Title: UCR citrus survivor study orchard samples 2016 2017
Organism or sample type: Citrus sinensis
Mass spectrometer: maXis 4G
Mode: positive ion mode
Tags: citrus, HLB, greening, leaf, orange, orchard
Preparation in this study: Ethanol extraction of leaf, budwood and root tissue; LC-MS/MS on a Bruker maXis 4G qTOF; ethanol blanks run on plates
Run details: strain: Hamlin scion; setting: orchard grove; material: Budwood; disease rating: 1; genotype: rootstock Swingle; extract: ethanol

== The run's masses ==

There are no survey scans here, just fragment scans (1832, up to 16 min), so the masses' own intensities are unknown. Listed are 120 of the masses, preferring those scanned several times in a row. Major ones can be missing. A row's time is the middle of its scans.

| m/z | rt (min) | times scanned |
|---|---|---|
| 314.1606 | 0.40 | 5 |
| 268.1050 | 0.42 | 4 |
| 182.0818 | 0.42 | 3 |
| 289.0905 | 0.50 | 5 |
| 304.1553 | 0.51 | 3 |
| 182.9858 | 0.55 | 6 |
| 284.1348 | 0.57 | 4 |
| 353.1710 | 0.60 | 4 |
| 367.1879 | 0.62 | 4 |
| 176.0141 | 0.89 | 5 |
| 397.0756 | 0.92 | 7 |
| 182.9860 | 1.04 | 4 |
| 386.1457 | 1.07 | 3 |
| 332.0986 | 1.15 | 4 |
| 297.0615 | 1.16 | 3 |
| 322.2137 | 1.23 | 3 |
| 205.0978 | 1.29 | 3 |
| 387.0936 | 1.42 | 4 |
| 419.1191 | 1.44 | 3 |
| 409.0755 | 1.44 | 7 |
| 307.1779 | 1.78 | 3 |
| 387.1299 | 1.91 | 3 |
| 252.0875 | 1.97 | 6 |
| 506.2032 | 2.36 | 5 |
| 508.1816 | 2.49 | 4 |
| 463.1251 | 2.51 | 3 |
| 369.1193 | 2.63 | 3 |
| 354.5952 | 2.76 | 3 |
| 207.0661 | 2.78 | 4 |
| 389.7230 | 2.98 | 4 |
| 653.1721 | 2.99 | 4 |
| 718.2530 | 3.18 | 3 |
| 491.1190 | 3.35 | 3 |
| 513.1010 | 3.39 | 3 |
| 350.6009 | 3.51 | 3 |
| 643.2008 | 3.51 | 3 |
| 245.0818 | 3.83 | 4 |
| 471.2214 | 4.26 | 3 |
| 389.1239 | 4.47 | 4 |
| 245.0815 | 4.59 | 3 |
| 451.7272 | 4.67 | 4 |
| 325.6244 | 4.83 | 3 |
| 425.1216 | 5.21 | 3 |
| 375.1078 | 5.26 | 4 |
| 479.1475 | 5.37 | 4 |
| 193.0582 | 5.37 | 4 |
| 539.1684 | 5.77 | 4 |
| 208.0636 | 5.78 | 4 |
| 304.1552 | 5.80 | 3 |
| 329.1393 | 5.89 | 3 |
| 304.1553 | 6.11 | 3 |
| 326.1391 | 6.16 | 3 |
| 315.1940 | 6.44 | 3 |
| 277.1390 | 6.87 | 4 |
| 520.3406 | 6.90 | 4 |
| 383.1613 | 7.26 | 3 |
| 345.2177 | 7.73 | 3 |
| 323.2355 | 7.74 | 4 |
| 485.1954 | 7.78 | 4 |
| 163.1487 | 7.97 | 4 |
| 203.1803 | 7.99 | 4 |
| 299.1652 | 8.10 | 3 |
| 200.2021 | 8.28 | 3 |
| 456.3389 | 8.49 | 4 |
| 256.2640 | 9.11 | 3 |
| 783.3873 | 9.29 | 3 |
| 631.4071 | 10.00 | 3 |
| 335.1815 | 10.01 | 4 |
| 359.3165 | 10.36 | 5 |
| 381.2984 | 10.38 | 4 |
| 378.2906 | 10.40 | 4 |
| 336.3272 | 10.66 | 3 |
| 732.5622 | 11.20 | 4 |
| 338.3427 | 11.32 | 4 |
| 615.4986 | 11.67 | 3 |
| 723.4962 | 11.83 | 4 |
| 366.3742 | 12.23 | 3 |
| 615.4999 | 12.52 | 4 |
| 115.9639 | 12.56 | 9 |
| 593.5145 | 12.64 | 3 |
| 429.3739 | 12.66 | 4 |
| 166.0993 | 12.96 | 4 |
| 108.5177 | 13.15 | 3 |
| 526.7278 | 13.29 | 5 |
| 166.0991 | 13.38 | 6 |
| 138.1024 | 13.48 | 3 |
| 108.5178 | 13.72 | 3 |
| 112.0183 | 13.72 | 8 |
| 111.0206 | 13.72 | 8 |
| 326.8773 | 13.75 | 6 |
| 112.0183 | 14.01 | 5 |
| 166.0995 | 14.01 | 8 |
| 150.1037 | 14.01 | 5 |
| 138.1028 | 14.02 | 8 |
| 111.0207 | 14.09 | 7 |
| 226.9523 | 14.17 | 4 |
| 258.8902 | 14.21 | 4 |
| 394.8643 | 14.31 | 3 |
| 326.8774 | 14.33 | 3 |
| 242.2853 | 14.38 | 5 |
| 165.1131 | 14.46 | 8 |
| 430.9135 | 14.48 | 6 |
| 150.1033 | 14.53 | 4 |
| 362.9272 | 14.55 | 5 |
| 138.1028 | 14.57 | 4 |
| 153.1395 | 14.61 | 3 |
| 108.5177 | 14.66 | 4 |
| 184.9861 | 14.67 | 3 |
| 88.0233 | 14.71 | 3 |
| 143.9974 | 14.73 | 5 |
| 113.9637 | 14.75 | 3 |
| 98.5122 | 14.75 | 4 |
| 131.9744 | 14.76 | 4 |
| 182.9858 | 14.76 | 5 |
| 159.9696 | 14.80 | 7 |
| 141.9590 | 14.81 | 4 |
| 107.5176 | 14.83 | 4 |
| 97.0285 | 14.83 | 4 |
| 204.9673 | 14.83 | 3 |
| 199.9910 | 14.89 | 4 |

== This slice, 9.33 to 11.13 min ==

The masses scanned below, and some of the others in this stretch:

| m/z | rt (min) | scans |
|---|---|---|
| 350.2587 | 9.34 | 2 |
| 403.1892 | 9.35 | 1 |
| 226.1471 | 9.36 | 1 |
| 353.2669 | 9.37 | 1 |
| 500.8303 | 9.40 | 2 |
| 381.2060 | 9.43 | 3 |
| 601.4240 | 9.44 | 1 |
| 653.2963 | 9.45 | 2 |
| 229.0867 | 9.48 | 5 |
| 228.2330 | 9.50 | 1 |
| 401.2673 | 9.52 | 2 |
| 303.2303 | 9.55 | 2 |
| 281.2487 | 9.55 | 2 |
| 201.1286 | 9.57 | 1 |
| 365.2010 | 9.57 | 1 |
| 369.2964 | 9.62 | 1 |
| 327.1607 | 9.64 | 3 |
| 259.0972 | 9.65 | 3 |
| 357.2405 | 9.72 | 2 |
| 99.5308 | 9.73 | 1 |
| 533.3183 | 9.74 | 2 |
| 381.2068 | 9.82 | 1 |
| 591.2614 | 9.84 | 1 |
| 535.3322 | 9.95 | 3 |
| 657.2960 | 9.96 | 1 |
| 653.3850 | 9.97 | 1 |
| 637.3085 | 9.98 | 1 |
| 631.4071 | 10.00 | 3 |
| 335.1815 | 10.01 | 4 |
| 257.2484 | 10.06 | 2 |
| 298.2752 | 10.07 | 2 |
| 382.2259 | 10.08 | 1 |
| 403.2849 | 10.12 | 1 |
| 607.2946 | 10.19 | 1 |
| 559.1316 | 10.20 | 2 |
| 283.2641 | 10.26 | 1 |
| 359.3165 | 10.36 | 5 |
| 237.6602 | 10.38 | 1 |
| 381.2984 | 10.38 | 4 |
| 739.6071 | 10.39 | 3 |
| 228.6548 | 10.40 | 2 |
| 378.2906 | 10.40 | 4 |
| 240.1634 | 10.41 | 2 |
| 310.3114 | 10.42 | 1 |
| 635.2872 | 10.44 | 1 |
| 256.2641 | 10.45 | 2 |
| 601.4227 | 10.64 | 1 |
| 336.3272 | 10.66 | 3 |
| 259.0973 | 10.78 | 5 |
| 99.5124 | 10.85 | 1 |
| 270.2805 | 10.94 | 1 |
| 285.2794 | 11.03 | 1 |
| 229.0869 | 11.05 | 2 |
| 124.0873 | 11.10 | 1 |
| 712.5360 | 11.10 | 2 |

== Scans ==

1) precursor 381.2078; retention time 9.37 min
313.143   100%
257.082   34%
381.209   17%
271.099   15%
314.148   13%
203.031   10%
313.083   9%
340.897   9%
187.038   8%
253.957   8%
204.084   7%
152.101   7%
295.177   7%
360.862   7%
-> C24H29O4+; most likely C24H28O4 as [M+H]+. No structure assigned. Class: Coumarins and derivatives. This scan alone may not settle the call.
Chance of each structure for C24H28O4 [M+H]+: Ponfolin, C=CC(C)(C)Oc1c2c(c(C(C)(C)C=C)c3oc(=O)ccc13)OC(C)(C)C=C2 (39%); Clausarin, C=CC(C)(C)c1cc2c(O)c3c(c(C(C)(C)C=C)c2oc1=O)OC(C)(C)C=C3 (5%); something else (56%)
Annotated peaks: m/z 381.209 C24H29O4+ (precursor); m/z 313.143 C19H21O4+; m/z 271.099 C16H15O4+; m/z 257.082 C15H13O4+; m/z 187.038 C11H7O3+

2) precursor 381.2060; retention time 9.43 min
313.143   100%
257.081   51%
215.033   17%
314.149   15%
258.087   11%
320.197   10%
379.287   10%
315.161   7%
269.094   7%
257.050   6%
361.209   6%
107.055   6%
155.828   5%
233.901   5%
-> Ion formula probably C24H29O4+.
Annotated peaks: m/z 315.161 C19H23O4+; m/z 313.143 C19H21O4+; m/z 257.081 C15H13O4+; m/z 215.033 C12H7O4+

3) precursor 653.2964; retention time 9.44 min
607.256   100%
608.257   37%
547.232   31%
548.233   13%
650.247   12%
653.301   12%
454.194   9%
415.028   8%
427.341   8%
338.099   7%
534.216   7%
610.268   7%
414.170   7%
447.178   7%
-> Ion formula probably C37H41N4O7+.
Annotated peaks: m/z 653.301 C37H41N4O7+ (precursor); m/z 607.256 C35H35N4O6+

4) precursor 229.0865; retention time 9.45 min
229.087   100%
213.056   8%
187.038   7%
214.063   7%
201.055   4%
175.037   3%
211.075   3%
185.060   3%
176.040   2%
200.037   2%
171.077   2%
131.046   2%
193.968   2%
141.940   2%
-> Ion formula C14H13O3+; adduct and structure open.

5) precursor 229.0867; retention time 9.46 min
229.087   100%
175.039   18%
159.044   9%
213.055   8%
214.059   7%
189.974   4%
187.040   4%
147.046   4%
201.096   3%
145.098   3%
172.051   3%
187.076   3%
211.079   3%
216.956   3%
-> Ion formula C14H13O3+; adduct and structure open.
Annotated peaks: m/z 229.087 C14H13O3+ (precursor); m/z 213.055 C13H9O3+; m/z 187.076 C12H11O2+; m/z 187.040 C11H7O3+; m/z 175.039 C10H7O3+; m/z 159.044 C10H7O2+

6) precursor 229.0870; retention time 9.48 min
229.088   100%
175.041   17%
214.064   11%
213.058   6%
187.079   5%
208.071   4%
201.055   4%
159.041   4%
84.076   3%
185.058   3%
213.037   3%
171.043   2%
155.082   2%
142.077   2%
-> Ion formula probably C14H13O3+.

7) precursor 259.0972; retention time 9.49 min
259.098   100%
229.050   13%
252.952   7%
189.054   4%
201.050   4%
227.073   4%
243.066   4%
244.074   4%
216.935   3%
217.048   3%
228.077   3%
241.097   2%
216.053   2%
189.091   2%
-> Tentatively Xanthoxyletin, COc1c2c(cc3oc(=O)ccc13)OC(C)(C)C=C2 or a related isomer (C15H14O4, [M+H]+).

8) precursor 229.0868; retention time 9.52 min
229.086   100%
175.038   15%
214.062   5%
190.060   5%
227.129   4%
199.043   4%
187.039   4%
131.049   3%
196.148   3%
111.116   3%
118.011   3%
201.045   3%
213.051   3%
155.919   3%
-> Small ions: 111.116 C8H15+.

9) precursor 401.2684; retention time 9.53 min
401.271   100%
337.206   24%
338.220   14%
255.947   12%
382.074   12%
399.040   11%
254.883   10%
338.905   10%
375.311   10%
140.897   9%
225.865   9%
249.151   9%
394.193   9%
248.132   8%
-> Ion formula probably C23H38NaO4+. This ion alone may not settle the call.

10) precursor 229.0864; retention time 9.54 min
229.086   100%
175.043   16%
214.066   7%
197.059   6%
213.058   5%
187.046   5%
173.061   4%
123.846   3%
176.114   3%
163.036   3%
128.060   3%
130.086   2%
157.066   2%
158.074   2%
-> Ion formula C14H13O3+; adduct and structure open.

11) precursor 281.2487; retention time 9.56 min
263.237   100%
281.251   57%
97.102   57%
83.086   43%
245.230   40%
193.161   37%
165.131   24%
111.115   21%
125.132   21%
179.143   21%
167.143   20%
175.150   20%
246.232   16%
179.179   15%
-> C18H33O2+; most likely C18H32O2 as [M+H]+. No structure assigned. Class: Fatty Acyls.
Annotated peaks: m/z 281.251 C18H33O2+ (precursor); m/z 263.237 C18H31O+; m/z 179.179 C13H23+; m/z 179.143 C12H19O+; m/z 167.143 C11H19O+; m/z 125.132 C9H17+; m/z 97.102 C7H13+; m/z 83.086 C6H11+

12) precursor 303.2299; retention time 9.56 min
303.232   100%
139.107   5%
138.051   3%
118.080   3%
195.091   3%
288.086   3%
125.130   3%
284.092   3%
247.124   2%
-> Elutes with scan 11, and together they fit one molecule, C18H32O2, as [M+H]+ there and [M+Na]+ here. So this ion is probably C18H32NaO2+.

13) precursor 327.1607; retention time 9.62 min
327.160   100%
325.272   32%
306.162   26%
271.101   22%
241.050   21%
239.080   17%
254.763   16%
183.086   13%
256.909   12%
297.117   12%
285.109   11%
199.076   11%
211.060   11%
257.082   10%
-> Ion formula probably C20H23O4+. This scan alone may not settle the call. Some main peaks are unassigned, so the spectrum may be mixed.

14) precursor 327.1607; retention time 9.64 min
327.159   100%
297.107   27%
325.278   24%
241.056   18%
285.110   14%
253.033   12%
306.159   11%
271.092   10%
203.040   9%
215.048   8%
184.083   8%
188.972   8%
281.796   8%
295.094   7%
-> Ion formula C20H23O4+; adduct and structure open. This scan alone may not settle the call.

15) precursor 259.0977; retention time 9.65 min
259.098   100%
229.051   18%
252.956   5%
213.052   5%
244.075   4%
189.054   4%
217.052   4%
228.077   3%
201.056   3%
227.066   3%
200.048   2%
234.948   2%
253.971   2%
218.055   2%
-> Ion formula C15H15O4+; adduct and structure open.
Chance of each structure for C15H14O4 [M+H]+: 5-Methoxyseselin, COc1cc2c(c3oc(=O)ccc13)C=CC(C)(C)O2 (7%); Xanthoxyletin, COc1c2c(cc3oc(=O)ccc13)OC(C)(C)C=C2 (6%); Alloxanthoxyletin, COc1cc2oc(=O)ccc2c2c1C=CC(C)(C)O2 (5%); Luvangetin, COc1c2c(cc3ccc(=O)oc13)C=CC(C)(C)O2 (3%); 4-methoxy-8,8-dimethylpyrano[2,3-f]chromen-2-one, COc1cc(=O)oc2c3c(ccc12)OC(C)(C)C=C3 (3%); something else (76%)
Annotated peaks: m/z 259.098 C15H15O4+ (precursor); m/z 229.051 C13H9O4+; m/z 201.056 C12H9O3+; m/z 189.054 C11H9O3+

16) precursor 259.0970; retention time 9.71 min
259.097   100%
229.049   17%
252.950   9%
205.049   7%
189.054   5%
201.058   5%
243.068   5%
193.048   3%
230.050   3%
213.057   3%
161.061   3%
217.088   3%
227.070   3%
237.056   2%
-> Ion formula C15H15O4+; adduct and structure open.
Chance of each structure for C15H14O4 [M+H]+: Xanthoxyletin, COc1c2c(cc3oc(=O)ccc13)OC(C)(C)C=C2 (23%); 5-Methoxyseselin, COc1cc2c(c3oc(=O)ccc13)C=CC(C)(C)O2 (11%); Alloxanthoxyletin, COc1cc2oc(=O)ccc2c2c1C=CC(C)(C)O2 (8%); 4-methoxy-8,8-dimethylpyrano[2,3-f]chromen-2-one, COc1cc(=O)oc2c3c(ccc12)OC(C)(C)C=C3 (7%); something else (51%)
Annotated peaks: m/z 259.097 C15H15O4+ (precursor); m/z 243.068 C14H11O4+; m/z 229.049 C13H9O4+; m/z 227.070 C14H11O3+; m/z 217.088 C13H13O3+; m/z 213.057 C13H9O3+; m/z 205.049 C11H9O4+; m/z 189.054 C11H9O3+; m/z 161.061 C10H9O2+

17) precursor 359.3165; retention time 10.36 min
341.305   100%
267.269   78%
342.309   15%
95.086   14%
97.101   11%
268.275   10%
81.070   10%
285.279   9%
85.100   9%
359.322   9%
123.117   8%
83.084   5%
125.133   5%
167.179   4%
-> Ion formula C21H43O4+; adduct and structure open.
Annotated peaks: m/z 341.305 C21H41O3+; m/z 285.279 C18H37O2+; m/z 267.269 C18H35O+; m/z 167.179 C12H23+; m/z 125.133 C9H17+; m/z 123.117 C9H15+; m/z 97.101 C7H13+; m/z 95.086 C7H11+; m/z 85.100 C6H13+; m/z 81.070 C6H9+

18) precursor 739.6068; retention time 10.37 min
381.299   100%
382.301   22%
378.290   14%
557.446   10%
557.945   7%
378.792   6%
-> Ion formula C42H84NaO8+; adduct and structure open.
Annotated peaks: m/z 557.446 C32H61O7+

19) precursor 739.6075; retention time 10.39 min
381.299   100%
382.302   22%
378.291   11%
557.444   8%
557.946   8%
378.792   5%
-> Ion formula C42H84NaO8+; adduct and structure open.

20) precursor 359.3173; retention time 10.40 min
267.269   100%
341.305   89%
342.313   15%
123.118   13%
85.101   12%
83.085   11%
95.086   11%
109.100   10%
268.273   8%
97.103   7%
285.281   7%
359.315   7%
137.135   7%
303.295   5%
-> Ion formula C21H43O4+; adduct and structure open. Class: Glycerolipids.
Annotated peaks: m/z 359.315 C21H43O4+ (precursor); m/z 341.305 C21H41O3+; m/z 285.281 C18H37O2+; m/z 267.269 C18H35O+; m/z 123.118 C9H15+; m/z 97.103 C7H13+; m/z 95.086 C7H11+; m/z 85.101 C6H13+; m/z 83.085 C6H11+

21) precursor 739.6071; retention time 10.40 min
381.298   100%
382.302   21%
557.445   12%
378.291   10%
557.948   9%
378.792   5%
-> Ion formula C42H84NaO8+; adduct and structure open.

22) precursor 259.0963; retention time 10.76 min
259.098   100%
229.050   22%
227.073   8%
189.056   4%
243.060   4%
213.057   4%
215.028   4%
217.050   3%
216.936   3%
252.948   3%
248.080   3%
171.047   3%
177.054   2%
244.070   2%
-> Ion formula C15H15O4+; adduct and structure open.
Chance of each structure for C15H14O4 [M+H]+: Xanthoxyletin, COc1c2c(cc3oc(=O)ccc13)OC(C)(C)C=C2 (24%); Alloxanthoxyletin, COc1cc2oc(=O)ccc2c2c1C=CC(C)(C)O2 (9%); 4-methoxy-8,8-dimethylpyrano[2,3-f]chromen-2-one, COc1cc(=O)oc2c3c(ccc12)OC(C)(C)C=C3 (5%); 5-Methoxyseselin, COc1cc2c(c3oc(=O)ccc13)C=CC(C)(C)O2 (5%); something else (57%)
Annotated peaks: m/z 259.098 C15H15O4+ (precursor); m/z 229.050 C13H9O4+; m/z 227.073 C14H11O3+; m/z 217.050 C12H9O4+; m/z 189.056 C11H9O3+; m/z 177.054 C10H9O3+

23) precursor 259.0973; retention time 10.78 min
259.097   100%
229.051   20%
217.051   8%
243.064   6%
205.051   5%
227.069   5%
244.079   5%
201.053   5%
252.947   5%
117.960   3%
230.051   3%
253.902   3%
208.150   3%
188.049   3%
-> Ion formula C15H15O4+; adduct and structure open.
Chance of each structure for C15H14O4 [M+H]+: 5-Methoxyseselin, COc1cc2c(c3oc(=O)ccc13)C=CC(C)(C)O2 (10%); Xanthoxyletin, COc1c2c(cc3oc(=O)ccc13)OC(C)(C)C=C2 (6%); something else (84%)
Annotated peaks: m/z 259.097 C15H15O4+ (precursor); m/z 243.064 C14H11O4+; m/z 229.051 C13H9O4+; m/z 227.069 C14H11O3+; m/z 217.051 C12H9O4+; m/z 205.051 C11H9O4+

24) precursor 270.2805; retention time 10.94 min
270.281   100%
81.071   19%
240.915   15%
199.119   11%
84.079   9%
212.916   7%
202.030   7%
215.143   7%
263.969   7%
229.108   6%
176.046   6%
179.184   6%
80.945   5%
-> Ion formula probably C17H36NO+. This scan alone may not settle the call.

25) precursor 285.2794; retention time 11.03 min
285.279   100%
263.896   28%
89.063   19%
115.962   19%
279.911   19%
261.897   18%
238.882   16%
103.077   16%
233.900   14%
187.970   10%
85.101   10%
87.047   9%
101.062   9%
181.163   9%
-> Ion formula probably C18H37O2+. Some main peaks are unassigned, so the spectrum may be mixed.

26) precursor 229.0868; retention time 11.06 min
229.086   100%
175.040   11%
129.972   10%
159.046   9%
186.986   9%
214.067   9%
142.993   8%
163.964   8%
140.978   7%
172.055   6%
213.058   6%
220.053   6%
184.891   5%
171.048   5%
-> Ion formula probably C14H13O3+.

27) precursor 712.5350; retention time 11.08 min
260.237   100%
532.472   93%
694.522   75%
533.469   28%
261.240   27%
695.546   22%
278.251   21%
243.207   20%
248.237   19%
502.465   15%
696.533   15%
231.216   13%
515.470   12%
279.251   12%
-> Likely the lipid HexCer 34:3;O3 (C40H73NO9, [M+H]+).
Annotated peaks: m/z 694.522 C40H72NO8+; m/z 533.469 C38H61O+; m/z 532.472 C34H62NO3+; m/z 515.470 C31H63O5+; m/z 502.465 C33H60NO2+; m/z 260.237 C18H30N+; m/z 248.237 C17H30N+

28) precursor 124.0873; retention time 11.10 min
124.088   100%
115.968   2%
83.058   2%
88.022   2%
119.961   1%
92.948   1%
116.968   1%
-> Ion formula C6H10N3+; adduct and structure open. This scan alone may not settle the call.

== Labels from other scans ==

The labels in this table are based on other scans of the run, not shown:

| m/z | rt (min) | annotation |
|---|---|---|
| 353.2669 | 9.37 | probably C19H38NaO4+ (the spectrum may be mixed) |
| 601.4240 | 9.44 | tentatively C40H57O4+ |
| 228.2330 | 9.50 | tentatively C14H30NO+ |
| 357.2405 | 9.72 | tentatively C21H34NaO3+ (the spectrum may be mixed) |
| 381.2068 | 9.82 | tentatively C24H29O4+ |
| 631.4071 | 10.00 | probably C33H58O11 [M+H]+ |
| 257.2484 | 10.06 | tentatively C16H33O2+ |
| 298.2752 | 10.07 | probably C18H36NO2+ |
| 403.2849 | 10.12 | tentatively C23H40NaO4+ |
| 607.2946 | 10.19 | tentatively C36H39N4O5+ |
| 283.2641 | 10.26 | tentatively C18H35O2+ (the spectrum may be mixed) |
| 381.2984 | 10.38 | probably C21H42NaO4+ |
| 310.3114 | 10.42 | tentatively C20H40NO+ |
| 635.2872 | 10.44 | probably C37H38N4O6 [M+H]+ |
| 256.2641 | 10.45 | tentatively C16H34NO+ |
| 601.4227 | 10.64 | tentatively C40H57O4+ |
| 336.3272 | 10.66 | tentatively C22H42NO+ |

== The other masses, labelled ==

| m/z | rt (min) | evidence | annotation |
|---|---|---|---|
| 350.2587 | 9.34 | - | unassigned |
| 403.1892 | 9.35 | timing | probably [M+Na]+ of the molecule that gives 381.2060 (C24H28O4) |
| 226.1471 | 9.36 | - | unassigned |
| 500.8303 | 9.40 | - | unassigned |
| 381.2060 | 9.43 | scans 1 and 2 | probably C24H28O4 [M+H]+ |
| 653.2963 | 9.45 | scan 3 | tentatively C37H41N4O7+ |
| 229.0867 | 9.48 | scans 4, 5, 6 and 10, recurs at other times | probably C14H13O3+ (perhaps background, or a peak's tail) |
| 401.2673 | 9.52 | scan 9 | tentatively C23H38NaO4+ |
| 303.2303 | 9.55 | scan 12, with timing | probably [M+Na]+ of the molecule that gives 281.2487 (C18H32O2) |
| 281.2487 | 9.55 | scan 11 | probably C18H32O2 [M+H]+ |
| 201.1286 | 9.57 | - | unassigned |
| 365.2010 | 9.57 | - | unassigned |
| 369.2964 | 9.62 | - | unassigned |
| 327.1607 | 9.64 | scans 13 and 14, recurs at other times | tentatively C20H23O4+ (the spectrum may be mixed) (perhaps background, or a peak's tail) |
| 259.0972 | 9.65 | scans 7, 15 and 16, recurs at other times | tentatively Xanthoxyletin or an isomer, C15H14O4 [M+H]+ (perhaps background, or a peak's tail) |
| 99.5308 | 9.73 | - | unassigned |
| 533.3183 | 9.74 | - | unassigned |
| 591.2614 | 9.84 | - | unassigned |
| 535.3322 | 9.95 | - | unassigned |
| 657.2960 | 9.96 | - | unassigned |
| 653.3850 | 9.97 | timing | probably [M+Na]+ of the molecule that gives 631.4071 (C33H58O11) |
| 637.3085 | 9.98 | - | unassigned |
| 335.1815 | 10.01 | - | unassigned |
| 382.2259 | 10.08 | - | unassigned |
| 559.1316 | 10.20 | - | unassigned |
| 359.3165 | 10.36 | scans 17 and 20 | C21H43O4+ |
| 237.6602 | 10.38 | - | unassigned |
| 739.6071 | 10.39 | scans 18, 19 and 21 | C42H84NaO8+ |
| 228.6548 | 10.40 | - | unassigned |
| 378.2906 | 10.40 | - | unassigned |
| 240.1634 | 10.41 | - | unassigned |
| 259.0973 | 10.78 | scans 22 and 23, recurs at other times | C15H15O4+ (perhaps background, or a peak's tail) |
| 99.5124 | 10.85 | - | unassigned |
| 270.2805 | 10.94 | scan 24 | tentatively C17H36NO+ |
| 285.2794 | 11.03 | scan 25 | tentatively C18H37O2+ (the spectrum may be mixed) |
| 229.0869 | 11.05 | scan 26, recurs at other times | tentatively C14H13O3+ (perhaps background, or a peak's tail) |
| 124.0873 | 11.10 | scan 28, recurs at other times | probably C6H10N3+ (perhaps background, or a peak's tail) |
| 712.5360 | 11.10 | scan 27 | likely HexCer 34:3;O3, C40H73NO9 [M+H]+ |

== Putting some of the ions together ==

- At 9.43 min, 2 masses probably come from one molecule, C24H28O4: 381.2060 [M+H]+ and 403.1892 [M+Na]+.
- At 9.55 min, 2 masses probably come from one molecule, C18H32O2: 281.2487 [M+H]+ and 303.2303 [M+Na]+.
- At 10.00 min, 2 masses probably come from one molecule, C33H58O11: 631.4071 [M+H]+ and 653.3850 [M+Na]+.